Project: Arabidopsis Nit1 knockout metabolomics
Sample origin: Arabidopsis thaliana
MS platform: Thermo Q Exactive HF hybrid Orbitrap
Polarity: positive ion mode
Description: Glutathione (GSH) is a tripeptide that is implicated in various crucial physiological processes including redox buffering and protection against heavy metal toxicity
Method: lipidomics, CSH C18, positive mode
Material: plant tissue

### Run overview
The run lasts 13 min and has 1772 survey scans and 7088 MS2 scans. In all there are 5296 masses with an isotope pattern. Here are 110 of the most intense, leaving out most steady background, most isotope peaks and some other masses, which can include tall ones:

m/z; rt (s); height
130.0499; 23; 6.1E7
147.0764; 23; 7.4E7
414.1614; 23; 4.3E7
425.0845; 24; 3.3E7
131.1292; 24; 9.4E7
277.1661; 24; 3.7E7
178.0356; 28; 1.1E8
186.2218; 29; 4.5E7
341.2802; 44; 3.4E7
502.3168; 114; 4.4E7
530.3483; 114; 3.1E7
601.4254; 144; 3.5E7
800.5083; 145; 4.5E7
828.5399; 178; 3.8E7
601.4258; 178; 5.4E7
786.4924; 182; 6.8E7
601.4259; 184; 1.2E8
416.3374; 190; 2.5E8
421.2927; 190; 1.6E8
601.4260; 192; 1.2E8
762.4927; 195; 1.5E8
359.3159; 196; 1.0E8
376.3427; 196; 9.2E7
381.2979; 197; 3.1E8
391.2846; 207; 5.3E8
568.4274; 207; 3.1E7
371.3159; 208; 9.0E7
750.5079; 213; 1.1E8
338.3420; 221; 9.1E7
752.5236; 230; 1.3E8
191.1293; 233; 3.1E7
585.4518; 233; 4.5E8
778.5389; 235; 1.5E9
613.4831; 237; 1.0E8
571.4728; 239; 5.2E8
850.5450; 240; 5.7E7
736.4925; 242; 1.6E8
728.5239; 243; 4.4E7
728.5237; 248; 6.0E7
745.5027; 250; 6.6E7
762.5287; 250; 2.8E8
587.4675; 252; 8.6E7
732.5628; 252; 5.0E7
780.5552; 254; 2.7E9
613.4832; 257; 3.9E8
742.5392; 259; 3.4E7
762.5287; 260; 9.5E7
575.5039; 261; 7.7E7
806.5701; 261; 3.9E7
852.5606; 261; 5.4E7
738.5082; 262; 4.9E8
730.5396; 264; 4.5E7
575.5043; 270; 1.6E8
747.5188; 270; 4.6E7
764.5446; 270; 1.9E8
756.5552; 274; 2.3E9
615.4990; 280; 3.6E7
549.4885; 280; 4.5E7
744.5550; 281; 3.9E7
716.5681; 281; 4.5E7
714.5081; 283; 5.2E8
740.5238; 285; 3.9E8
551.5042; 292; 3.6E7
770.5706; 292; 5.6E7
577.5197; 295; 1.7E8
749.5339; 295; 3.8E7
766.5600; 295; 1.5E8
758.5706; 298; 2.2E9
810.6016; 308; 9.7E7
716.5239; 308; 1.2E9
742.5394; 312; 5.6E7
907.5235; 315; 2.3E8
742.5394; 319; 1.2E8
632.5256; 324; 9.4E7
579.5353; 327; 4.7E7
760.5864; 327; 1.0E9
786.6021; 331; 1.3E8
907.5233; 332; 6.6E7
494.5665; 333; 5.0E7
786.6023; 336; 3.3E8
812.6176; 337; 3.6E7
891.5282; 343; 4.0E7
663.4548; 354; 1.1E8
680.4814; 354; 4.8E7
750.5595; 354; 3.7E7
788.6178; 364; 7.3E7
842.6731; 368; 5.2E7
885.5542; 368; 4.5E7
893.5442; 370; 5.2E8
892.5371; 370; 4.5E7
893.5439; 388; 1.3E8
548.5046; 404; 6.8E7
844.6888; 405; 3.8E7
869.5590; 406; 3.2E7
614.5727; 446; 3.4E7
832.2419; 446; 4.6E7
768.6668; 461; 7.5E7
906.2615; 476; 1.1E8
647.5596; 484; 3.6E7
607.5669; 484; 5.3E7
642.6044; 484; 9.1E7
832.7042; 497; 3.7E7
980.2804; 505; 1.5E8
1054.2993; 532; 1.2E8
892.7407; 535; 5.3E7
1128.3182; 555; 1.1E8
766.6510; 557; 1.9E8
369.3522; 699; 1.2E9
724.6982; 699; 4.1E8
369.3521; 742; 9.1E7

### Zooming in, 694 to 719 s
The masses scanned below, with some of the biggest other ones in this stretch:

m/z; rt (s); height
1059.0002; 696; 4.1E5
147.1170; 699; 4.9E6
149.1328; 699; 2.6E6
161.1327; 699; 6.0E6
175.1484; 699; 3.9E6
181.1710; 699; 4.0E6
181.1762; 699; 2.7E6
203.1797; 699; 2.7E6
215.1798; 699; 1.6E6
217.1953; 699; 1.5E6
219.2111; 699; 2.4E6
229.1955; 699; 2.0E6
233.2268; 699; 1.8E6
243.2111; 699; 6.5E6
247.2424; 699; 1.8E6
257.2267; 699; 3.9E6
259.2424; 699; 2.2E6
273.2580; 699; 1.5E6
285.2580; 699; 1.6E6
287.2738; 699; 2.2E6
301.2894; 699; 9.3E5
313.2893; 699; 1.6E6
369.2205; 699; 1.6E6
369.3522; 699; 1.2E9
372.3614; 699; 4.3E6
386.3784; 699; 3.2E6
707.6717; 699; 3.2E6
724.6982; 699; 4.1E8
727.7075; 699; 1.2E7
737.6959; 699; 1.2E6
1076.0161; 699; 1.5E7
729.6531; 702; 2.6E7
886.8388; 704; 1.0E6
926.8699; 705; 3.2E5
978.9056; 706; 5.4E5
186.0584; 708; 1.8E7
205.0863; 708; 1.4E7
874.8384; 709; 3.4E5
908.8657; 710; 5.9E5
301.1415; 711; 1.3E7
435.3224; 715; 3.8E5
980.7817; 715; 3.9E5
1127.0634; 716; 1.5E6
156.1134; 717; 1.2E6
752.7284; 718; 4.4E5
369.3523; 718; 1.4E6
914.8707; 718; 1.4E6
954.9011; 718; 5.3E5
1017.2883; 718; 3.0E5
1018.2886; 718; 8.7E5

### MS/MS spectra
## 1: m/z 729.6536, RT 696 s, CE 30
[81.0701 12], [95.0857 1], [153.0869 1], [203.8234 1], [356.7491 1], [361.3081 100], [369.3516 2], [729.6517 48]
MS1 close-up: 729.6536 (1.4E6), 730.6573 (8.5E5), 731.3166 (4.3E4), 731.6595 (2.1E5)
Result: Probably CE 22:1, C49H86O2, as [M+Na]+. (p = 0.72).
Peak assignments: 81.0701 C6H9+ | 361.3081 C22H42NaO2+ | 729.6517 C49H86NaO2+ (precursor)

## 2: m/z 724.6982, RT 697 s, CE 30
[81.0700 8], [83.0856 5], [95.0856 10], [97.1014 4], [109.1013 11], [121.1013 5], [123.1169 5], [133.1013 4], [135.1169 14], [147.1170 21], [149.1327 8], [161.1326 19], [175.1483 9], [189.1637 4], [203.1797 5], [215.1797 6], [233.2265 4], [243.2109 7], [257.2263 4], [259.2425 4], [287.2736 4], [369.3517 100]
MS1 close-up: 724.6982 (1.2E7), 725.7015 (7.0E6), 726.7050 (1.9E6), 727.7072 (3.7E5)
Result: [M+NH4]+ of CE 22:1, C49H86O2 (rule-based lipid annotation).
Peak assignments: 81.0700 C6H9+ | 83.0856 C6H11+ | 95.0856 C7H11+ | 109.1013 C8H13+ | 121.1013 C9H13+ | 123.1169 C9H15+ | 133.1013 C10H13+ | 135.1169 C10H15+ | 147.1170 C11H15+ | 149.1327 C11H17+ | 161.1326 C12H17+ | 175.1483 C13H19+ | 189.1637 C14H21+ | 203.1797 C15H23+ | 215.1797 C16H23+ | 233.2265 C17H29+ | 243.2109 C18H27+ | 259.2425 C19H31+ | 287.2736 C21H35+ | 369.3517 C27H45+

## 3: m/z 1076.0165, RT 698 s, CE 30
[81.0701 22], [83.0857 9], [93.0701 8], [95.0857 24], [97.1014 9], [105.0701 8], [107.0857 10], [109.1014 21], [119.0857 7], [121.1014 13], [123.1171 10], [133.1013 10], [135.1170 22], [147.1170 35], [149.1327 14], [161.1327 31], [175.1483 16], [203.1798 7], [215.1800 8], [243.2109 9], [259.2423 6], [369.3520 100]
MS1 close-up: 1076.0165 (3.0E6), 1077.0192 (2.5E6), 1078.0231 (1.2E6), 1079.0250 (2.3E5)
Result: By mass alone: 161.1327 C12H17+, 149.1327 C11H17+, 147.1170 C11H15+, 135.1170 C10H15+, 133.1013 C10H13+, 123.1171 C9H15+, 121.1014 C9H13+, 119.0857 C9H11+, 109.1014 C8H13+, 107.0857 C8H11+, 105.0701 C8H9+, 97.1014 C7H13+, 95.0857 C7H11+, 93.0701 C7H9+, 83.0857 C6H11+, 81.0701 C6H9+.

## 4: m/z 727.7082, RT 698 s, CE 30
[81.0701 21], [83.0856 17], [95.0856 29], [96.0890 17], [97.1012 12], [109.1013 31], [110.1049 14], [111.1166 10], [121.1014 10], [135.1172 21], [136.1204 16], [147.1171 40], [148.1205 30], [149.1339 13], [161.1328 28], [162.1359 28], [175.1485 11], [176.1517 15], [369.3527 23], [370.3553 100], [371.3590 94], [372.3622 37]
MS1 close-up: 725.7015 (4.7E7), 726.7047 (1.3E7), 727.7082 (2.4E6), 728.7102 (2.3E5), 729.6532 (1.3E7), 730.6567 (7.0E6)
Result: By mass alone: 161.1328 C12H17+, 147.1171 C11H15+, 135.1172 C10H15+, 121.1014 C9H13+, 111.1166 C8H15+, 109.1013 C8H13+, 97.1012 C7H13+, 95.0856 C7H11+, 83.0856 C6H11+, 81.0701 C6H9+.

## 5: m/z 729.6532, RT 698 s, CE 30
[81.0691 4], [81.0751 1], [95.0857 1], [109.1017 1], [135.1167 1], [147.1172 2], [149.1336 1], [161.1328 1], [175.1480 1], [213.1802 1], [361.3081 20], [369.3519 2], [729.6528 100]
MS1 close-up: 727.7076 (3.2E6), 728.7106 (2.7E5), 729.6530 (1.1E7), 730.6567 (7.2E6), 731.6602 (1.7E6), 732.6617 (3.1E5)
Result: A weak lead: CE 22:1, C49H86O2, [M+Na]+. (p = 0.69).
Peak assignments: 81.0691 C6H9+ | 95.0857 C7H11+ | 109.1017 C8H13+ | 135.1167 C10H15+ | 147.1172 C11H15+ | 149.1336 C11H17+ | 161.1328 C12H17+ | 361.3081 C22H42NaO2+ | 369.3519 C27H45+ | 729.6528 C49H86NaO2+ (precursor)

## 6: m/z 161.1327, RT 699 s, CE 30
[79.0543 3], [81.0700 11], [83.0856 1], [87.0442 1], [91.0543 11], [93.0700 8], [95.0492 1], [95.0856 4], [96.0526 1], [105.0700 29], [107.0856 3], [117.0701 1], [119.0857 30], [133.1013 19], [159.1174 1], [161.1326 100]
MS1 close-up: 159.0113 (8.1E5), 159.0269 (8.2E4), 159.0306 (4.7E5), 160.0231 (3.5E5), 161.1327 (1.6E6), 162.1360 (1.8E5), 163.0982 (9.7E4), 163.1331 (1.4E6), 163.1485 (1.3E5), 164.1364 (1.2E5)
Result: Appears at about the same time as scan 2, whose fragments include this mass, so it may be a piece formed before the scan. Without that clue: The ion is C12H17+. (p = 0.99).
Peak assignments: 79.0543 C6H7+ loss of C6H10 | 81.0700 C6H9+ loss of C6H8 | 91.0543 C7H7+ loss of C5H10 | 93.0700 C7H9+ loss of C5H8 | 95.0856 C7H11+ loss of C5H6 | 105.0700 C8H9+ loss of C4H8 | 107.0856 C8H11+ loss of C4H6 | 119.0857 C9H11+ loss of C3H6 | 133.1013 C10H13+ loss of C2H4 | 161.1326 C12H17+ (precursor)

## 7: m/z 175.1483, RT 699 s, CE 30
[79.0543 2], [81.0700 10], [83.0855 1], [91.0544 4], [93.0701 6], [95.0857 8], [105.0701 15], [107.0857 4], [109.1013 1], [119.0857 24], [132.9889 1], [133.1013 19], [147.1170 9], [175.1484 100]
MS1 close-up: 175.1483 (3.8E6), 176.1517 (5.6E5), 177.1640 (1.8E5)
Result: The ion is C13H19+. (p = 1.00).
Peak assignments: 79.0543 C6H7+ loss of C7H12 | 81.0700 C6H9+ loss of C7H10 | 91.0544 C7H7+ loss of C6H12 | 93.0701 C7H9+ loss of C6H10 | 95.0857 C7H11+ loss of C6H8 | 105.0701 C8H9+ loss of C5H10 | 107.0857 C8H11+ loss of C5H8 | 119.0857 C9H11+ loss of C4H8 | 133.1013 C10H13+ loss of C3H6 | 147.1170 C11H15+ loss of C2H4 | 175.1484 C13H19+ (precursor)

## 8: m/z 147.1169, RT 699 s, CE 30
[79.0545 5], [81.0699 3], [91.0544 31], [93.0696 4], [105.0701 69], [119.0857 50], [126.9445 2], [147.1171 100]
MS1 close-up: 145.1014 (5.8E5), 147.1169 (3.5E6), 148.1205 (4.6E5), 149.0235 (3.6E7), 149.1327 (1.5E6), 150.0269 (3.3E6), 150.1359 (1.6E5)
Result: Comes out with scan 2, whose fragments include this mass, so it may be a piece formed before the scan. Without that clue: The ion is C11H15+. (p = 1.00).
Peak assignments: 79.0545 C6H7+ loss of C5H8 | 81.0699 C6H9+ loss of C5H6 | 91.0544 C7H7+ loss of C4H8 | 93.0696 C7H9+ loss of C4H6 | 105.0701 C8H9+ loss of C3H6 | 119.0857 C9H11+ loss of C2H4 | 147.1171 C11H15+ (precursor)

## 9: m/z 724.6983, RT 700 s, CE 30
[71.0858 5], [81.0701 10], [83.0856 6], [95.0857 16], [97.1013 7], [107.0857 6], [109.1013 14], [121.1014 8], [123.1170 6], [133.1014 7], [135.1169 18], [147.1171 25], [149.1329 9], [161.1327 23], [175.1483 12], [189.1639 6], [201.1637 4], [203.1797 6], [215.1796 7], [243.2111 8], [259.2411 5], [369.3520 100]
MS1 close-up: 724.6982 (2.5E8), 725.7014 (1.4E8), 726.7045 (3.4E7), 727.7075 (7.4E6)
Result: Level 3: CE 22:1 | C49H86O2 | [M+NH4]+. Double-bond position and branching are not determined.
Peak assignments: 71.0858 C5H11+ | 81.0701 C6H9+ | 83.0856 C6H11+ | 95.0857 C7H11+ | 97.1013 C7H13+ | 107.0857 C8H11+ | 109.1013 C8H13+ | 121.1014 C9H13+ | 123.1170 C9H15+ | 133.1014 C10H13+ | 135.1169 C10H15+ | 147.1171 C11H15+ | 149.1329 C11H17+ | 161.1327 C12H17+ | 175.1483 C13H19+ | 189.1639 C14H21+ | 201.1637 C15H21+ | 203.1797 C15H23+ | 215.1796 C16H23+ | 243.2111 C18H27+ | 369.3520 C27H45+

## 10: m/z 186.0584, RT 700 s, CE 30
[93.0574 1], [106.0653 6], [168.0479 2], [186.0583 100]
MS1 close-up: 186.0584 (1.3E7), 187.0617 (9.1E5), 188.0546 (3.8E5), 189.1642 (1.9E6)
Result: Tentative composition C8H12NO2S+. This spectrum alone may not be enough to confirm it. (p = 0.82).
Peak assignments: 93.0574 C6H7N+• | 106.0653 C7H8N+ loss of CH4O2S | 168.0479 C8H10NOS+ loss of H2O | 186.0583 C8H12NO2S+ (precursor)

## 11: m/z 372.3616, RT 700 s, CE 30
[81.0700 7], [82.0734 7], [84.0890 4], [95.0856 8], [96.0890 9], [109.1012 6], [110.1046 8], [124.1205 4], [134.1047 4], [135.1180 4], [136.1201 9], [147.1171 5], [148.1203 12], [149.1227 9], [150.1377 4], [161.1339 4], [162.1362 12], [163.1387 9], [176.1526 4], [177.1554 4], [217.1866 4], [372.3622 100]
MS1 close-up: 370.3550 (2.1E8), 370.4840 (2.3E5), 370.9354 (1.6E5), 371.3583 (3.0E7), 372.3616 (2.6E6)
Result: By mass alone: 147.1171 C11H15+, 109.1012 C8H13+, 95.0856 C7H11+, 81.0700 C6H9+.

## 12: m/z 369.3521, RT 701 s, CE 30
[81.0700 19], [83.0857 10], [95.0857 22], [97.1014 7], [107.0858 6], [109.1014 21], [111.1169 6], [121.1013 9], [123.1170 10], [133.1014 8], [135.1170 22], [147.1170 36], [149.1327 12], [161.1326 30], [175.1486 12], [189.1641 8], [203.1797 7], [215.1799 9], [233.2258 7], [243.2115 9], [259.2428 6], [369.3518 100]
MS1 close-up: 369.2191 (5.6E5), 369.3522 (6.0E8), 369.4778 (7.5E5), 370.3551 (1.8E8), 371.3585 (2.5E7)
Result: The ion is C27H45+. (p = 1.00). Class: Steroids and steroid derivatives.
Peak assignments: 81.0700 C6H9+ | 83.0857 C6H11+ | 95.0857 C7H11+ | 97.1014 C7H13+ | 107.0858 C8H11+ | 109.1014 C8H13+ | 111.1169 C8H15+ | 121.1013 C9H13+ | 123.1170 C9H15+ | 133.1014 C10H13+ | 135.1170 C10H15+ | 147.1170 C11H15+ | 149.1327 C11H17+ | 161.1326 C12H17+ | 175.1486 C13H19+ | 189.1641 C14H21+ | 203.1797 C15H23+ | 215.1799 C16H23+ | 233.2258 C17H29+ | 243.2115 C18H27+ | 259.2428 C19H31+ | 369.3518 C27H45+ (precursor)

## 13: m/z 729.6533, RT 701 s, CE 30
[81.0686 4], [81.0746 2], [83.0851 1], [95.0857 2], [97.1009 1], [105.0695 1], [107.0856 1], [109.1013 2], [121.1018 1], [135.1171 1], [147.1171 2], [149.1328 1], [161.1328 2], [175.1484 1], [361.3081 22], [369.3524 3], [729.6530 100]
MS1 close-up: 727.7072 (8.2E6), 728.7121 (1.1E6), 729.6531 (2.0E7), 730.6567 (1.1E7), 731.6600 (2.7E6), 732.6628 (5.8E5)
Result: A weak lead: CE 22:1, C49H86O2, [M+Na]+. (p = 0.69).
Peak assignments: 95.0857 C7H11+ | 109.1013 C8H13+ | 135.1171 C10H15+ | 147.1171 C11H15+ | 149.1328 C11H17+ | 161.1328 C12H17+ | 175.1484 C13H19+ | 361.3081 C22H42NaO2+ | 369.3524 C27H45+ | 729.6530 C49H86NaO2+ (precursor)

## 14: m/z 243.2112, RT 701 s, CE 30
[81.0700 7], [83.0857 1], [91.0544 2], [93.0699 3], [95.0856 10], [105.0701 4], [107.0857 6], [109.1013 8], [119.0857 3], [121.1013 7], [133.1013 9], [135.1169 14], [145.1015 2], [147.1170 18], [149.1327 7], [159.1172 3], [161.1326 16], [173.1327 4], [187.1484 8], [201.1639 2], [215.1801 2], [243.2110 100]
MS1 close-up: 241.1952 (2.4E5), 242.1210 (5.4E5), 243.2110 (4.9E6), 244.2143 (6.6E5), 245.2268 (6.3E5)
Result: Comes out with scan 12, whose fragments include this mass, so it may be a piece formed before the scan. Without that clue: The ion is C18H27+. (p = 1.00).
Peak assignments: 81.0700 C6H9+ | 83.0857 C6H11+ | 91.0544 C7H7+ | 93.0699 C7H9+ | 95.0856 C7H11+ | 105.0701 C8H9+ | 107.0857 C8H11+ | 109.1013 C8H13+ | 119.0857 C9H11+ | 121.1013 C9H13+ | 133.1013 C10H13+ | 135.1169 C10H15+ | 145.1015 C11H13+ loss of C7H14 | 147.1170 C11H15+ loss of C7H12 | 149.1327 C11H17+ loss of C7H10 | 159.1172 C12H15+ loss of C6H12 | 161.1326 C12H17+ loss of C6H10 | 173.1327 C13H17+ loss of C5H10 | 187.1484 C14H19+ loss of C4H8 | 201.1639 C15H21+ loss of C3H6 | 215.1801 C16H23+ loss of C2H4 | 243.2110 C18H27+ (precursor)

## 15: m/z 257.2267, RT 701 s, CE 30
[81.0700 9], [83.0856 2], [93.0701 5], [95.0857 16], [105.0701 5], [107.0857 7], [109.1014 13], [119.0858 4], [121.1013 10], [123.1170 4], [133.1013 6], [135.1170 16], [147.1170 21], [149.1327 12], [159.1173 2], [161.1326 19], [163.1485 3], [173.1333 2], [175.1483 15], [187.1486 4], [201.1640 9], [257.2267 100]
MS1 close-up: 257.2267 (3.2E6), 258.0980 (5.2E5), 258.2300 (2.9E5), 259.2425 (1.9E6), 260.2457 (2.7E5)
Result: The ion is C19H29+. (p = 1.00). Class: Steroids and steroid derivatives.
Peak assignments: 81.0700 C6H9+ | 83.0856 C6H11+ | 93.0701 C7H9+ | 95.0857 C7H11+ | 105.0701 C8H9+ | 107.0857 C8H11+ | 109.1014 C8H13+ | 119.0858 C9H11+ | 121.1013 C9H13+ | 123.1170 C9H15+ | 133.1013 C10H13+ | 135.1170 C10H15+ | 147.1170 C11H15+ | 149.1327 C11H17+ | 159.1173 C12H15+ loss of C7H14 | 161.1326 C12H17+ loss of C7H12 | 163.1485 C12H19+ loss of C7H10 | 173.1333 C13H17+ loss of C6H12 | 175.1483 C13H19+ loss of C6H10 | 187.1486 C14H19+ loss of C5H10 | 201.1640 C15H21+ loss of C4H8 | 257.2267 C19H29+ (precursor)

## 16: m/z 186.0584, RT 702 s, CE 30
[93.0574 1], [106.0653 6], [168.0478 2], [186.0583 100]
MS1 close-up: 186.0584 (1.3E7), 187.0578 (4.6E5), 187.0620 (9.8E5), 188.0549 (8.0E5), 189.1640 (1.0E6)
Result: Tentative composition C8H12NO2S+. This spectrum alone may not be enough to confirm it. (p = 0.82).
Peak assignments: 93.0574 C6H7N+• | 106.0653 C7H8N+ loss of CH4O2S | 168.0478 C8H10NOS+ loss of H2O | 186.0583 C8H12NO2S+ (precursor)

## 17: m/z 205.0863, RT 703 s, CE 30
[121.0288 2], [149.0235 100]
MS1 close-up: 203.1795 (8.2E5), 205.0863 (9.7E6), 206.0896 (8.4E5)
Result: Tentative composition C12H13O3+. (p = 0.88).
Peak assignments: 149.0235 C8H5O3+ loss of C4H8

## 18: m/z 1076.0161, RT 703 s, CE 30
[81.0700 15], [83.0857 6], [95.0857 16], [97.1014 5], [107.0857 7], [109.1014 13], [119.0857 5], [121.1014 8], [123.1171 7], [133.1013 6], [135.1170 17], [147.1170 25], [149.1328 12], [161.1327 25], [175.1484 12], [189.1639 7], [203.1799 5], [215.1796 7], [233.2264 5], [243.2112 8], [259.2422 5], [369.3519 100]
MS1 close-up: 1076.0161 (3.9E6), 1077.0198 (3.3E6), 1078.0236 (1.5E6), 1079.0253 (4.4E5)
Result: By mass alone: 161.1327 C12H17+, 149.1328 C11H17+, 147.1170 C11H15+, 135.1170 C10H15+, 133.1013 C10H13+, 123.1171 C9H15+, 121.1014 C9H13+, 119.0857 C9H11+, 109.1014 C8H13+, 107.0857 C8H11+, 97.1014 C7H13+, 95.0857 C7H11+, 83.0857 C6H11+, 81.0700 C6H9+.

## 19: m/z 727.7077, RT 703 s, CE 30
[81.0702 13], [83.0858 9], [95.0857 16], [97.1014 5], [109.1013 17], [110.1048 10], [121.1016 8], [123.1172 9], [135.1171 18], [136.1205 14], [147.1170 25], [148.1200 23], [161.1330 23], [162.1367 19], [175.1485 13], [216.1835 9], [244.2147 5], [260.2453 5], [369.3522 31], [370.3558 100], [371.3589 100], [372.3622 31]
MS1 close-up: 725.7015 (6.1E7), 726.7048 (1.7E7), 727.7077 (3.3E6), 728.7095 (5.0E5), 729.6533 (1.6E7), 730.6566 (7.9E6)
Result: By mass alone: 161.1330 C12H17+, 147.1170 C11H15+, 135.1171 C10H15+, 123.1172 C9H15+, 121.1016 C9H13+, 109.1013 C8H13+, 97.1014 C7H13+, 95.0857 C7H11+, 83.0858 C6H11+, 81.0702 C6H9+. Ranked ion formulas (unconfirmed): C48H91N2O2+ 0.23.

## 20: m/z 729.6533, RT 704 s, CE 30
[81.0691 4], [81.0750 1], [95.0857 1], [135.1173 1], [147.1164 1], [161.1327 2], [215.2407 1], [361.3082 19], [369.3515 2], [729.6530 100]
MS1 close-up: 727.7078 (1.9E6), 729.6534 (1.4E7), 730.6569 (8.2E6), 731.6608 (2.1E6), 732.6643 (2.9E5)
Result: A weak lead: CE 22:1, C49H86O2, [M+Na]+. (p = 0.69).
Peak assignments: 81.0691 C6H9+ | 95.0857 C7H11+ | 135.1173 C10H15+ | 147.1164 C11H15+ | 161.1327 C12H17+ | 361.3082 C22H42NaO2+ | 369.3515 C27H45+ | 729.6530 C49H86NaO2+ (precursor)

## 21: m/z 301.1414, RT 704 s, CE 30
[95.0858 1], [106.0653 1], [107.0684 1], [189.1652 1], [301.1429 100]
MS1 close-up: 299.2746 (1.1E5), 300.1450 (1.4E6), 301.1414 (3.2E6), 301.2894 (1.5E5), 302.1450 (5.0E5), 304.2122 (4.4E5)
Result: The ion is C16H22NaO4+. This ion alone may not settle the call.

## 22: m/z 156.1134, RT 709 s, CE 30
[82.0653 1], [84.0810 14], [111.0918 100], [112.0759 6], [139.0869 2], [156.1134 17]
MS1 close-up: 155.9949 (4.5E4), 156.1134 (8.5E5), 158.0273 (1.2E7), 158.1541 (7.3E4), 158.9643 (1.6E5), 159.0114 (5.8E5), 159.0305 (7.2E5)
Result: C7H14N3O+; most likely C7H13N3O as [M+H]+. No structure assigned. (p = 0.71). Class: Carboxylic acids and derivatives.
Peak assignments: 84.0810 C5H10N+ loss of C2H4N2O | 111.0918 C6H11N2+ loss of CH3NO | 112.0759 C6H10NO+ loss of CH4N2 | 156.1134 C7H14N3O+ (precursor)

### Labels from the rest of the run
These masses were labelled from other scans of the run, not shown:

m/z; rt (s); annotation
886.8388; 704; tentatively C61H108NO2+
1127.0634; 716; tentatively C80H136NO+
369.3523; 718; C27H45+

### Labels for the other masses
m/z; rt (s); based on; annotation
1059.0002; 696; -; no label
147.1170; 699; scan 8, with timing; C11H15+, probably an in-source fragment of the molecule that gives 724.6982 (CE 22:1)
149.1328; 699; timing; probably an in-source fragment of the molecule that gives 369.3522 (C27H44)
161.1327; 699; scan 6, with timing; C12H17+, probably an in-source fragment of the molecule that gives 724.6982 (CE 22:1)
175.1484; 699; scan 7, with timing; C13H19+, probably an in-source fragment of the molecule that gives 369.3522 (C27H44)
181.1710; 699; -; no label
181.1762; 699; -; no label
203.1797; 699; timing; probably an in-source fragment of the molecule that gives 369.3522 (C27H44)
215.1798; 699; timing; probably an in-source fragment of the molecule that gives 369.3522 (C27H44)
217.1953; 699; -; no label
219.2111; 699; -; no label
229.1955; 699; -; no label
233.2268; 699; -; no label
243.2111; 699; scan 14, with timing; C18H27+, probably an in-source fragment of the molecule that gives 369.3522 (C27H44)
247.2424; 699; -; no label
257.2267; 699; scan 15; C19H29+
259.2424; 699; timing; probably an in-source fragment of the molecule that gives 369.3522 (C27H44)
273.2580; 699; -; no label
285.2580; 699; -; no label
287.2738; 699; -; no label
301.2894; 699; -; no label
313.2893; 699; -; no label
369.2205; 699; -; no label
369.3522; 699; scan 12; C27H45+, which with 386.3784, 737.6959, 149.1328, 175.1484, 203.1797, 215.1798, 243.2111 and 259.2424 fits [M+H]+ of C27H44
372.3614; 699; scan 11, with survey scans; probably an isotope peak of 369.3522
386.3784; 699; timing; probably [M+NH4]+ of the molecule that gives 369.3522 (C27H44)
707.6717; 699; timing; probably [M+H]+ of the molecule that gives 724.6982 (CE 22:1)
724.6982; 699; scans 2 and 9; CE 22:1, C49H86O2 [M+NH4]+
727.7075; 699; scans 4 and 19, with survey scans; probably an isotope peak of 724.6982
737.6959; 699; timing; probably [2M+H]+ of the molecule that gives 369.3522 (C27H44)
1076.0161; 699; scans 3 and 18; no label
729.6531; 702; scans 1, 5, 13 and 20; likely CE 22:1, C49H86O2 [M+Na]+
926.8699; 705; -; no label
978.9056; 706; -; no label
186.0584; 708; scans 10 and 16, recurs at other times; tentatively C8H12NO2S+ (perhaps background, or a peak's tail)
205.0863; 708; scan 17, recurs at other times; tentatively C12H13O3+ (perhaps background, or a peak's tail)
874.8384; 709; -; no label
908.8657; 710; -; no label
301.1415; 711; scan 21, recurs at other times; probably C16H22NaO4+ (perhaps background, or a peak's tail)
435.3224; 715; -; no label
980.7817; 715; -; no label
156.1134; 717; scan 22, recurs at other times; probably C7H13N3O [M+H]+ (perhaps background, or a peak's tail)
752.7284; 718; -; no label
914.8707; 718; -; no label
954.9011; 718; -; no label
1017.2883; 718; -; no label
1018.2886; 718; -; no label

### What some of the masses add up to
- At 699 s, 4 masses probably come from one molecule, CE 22:1 (C49H86O2): 724.6982 [M+NH4]+, 707.6717 [M+H]+, 147.1170 fragment and 161.1327 fragment.
- At 699 s, 9 masses probably come from one molecule, C27H44: 369.3522 [M+H]+, 386.3784 [M+NH4]+, 737.6959 [2M+H]+, 149.1328 fragment, 175.1484 fragment, 203.1797 fragment, 215.1798 fragment, 243.2111 fragment and 259.2424 fragment.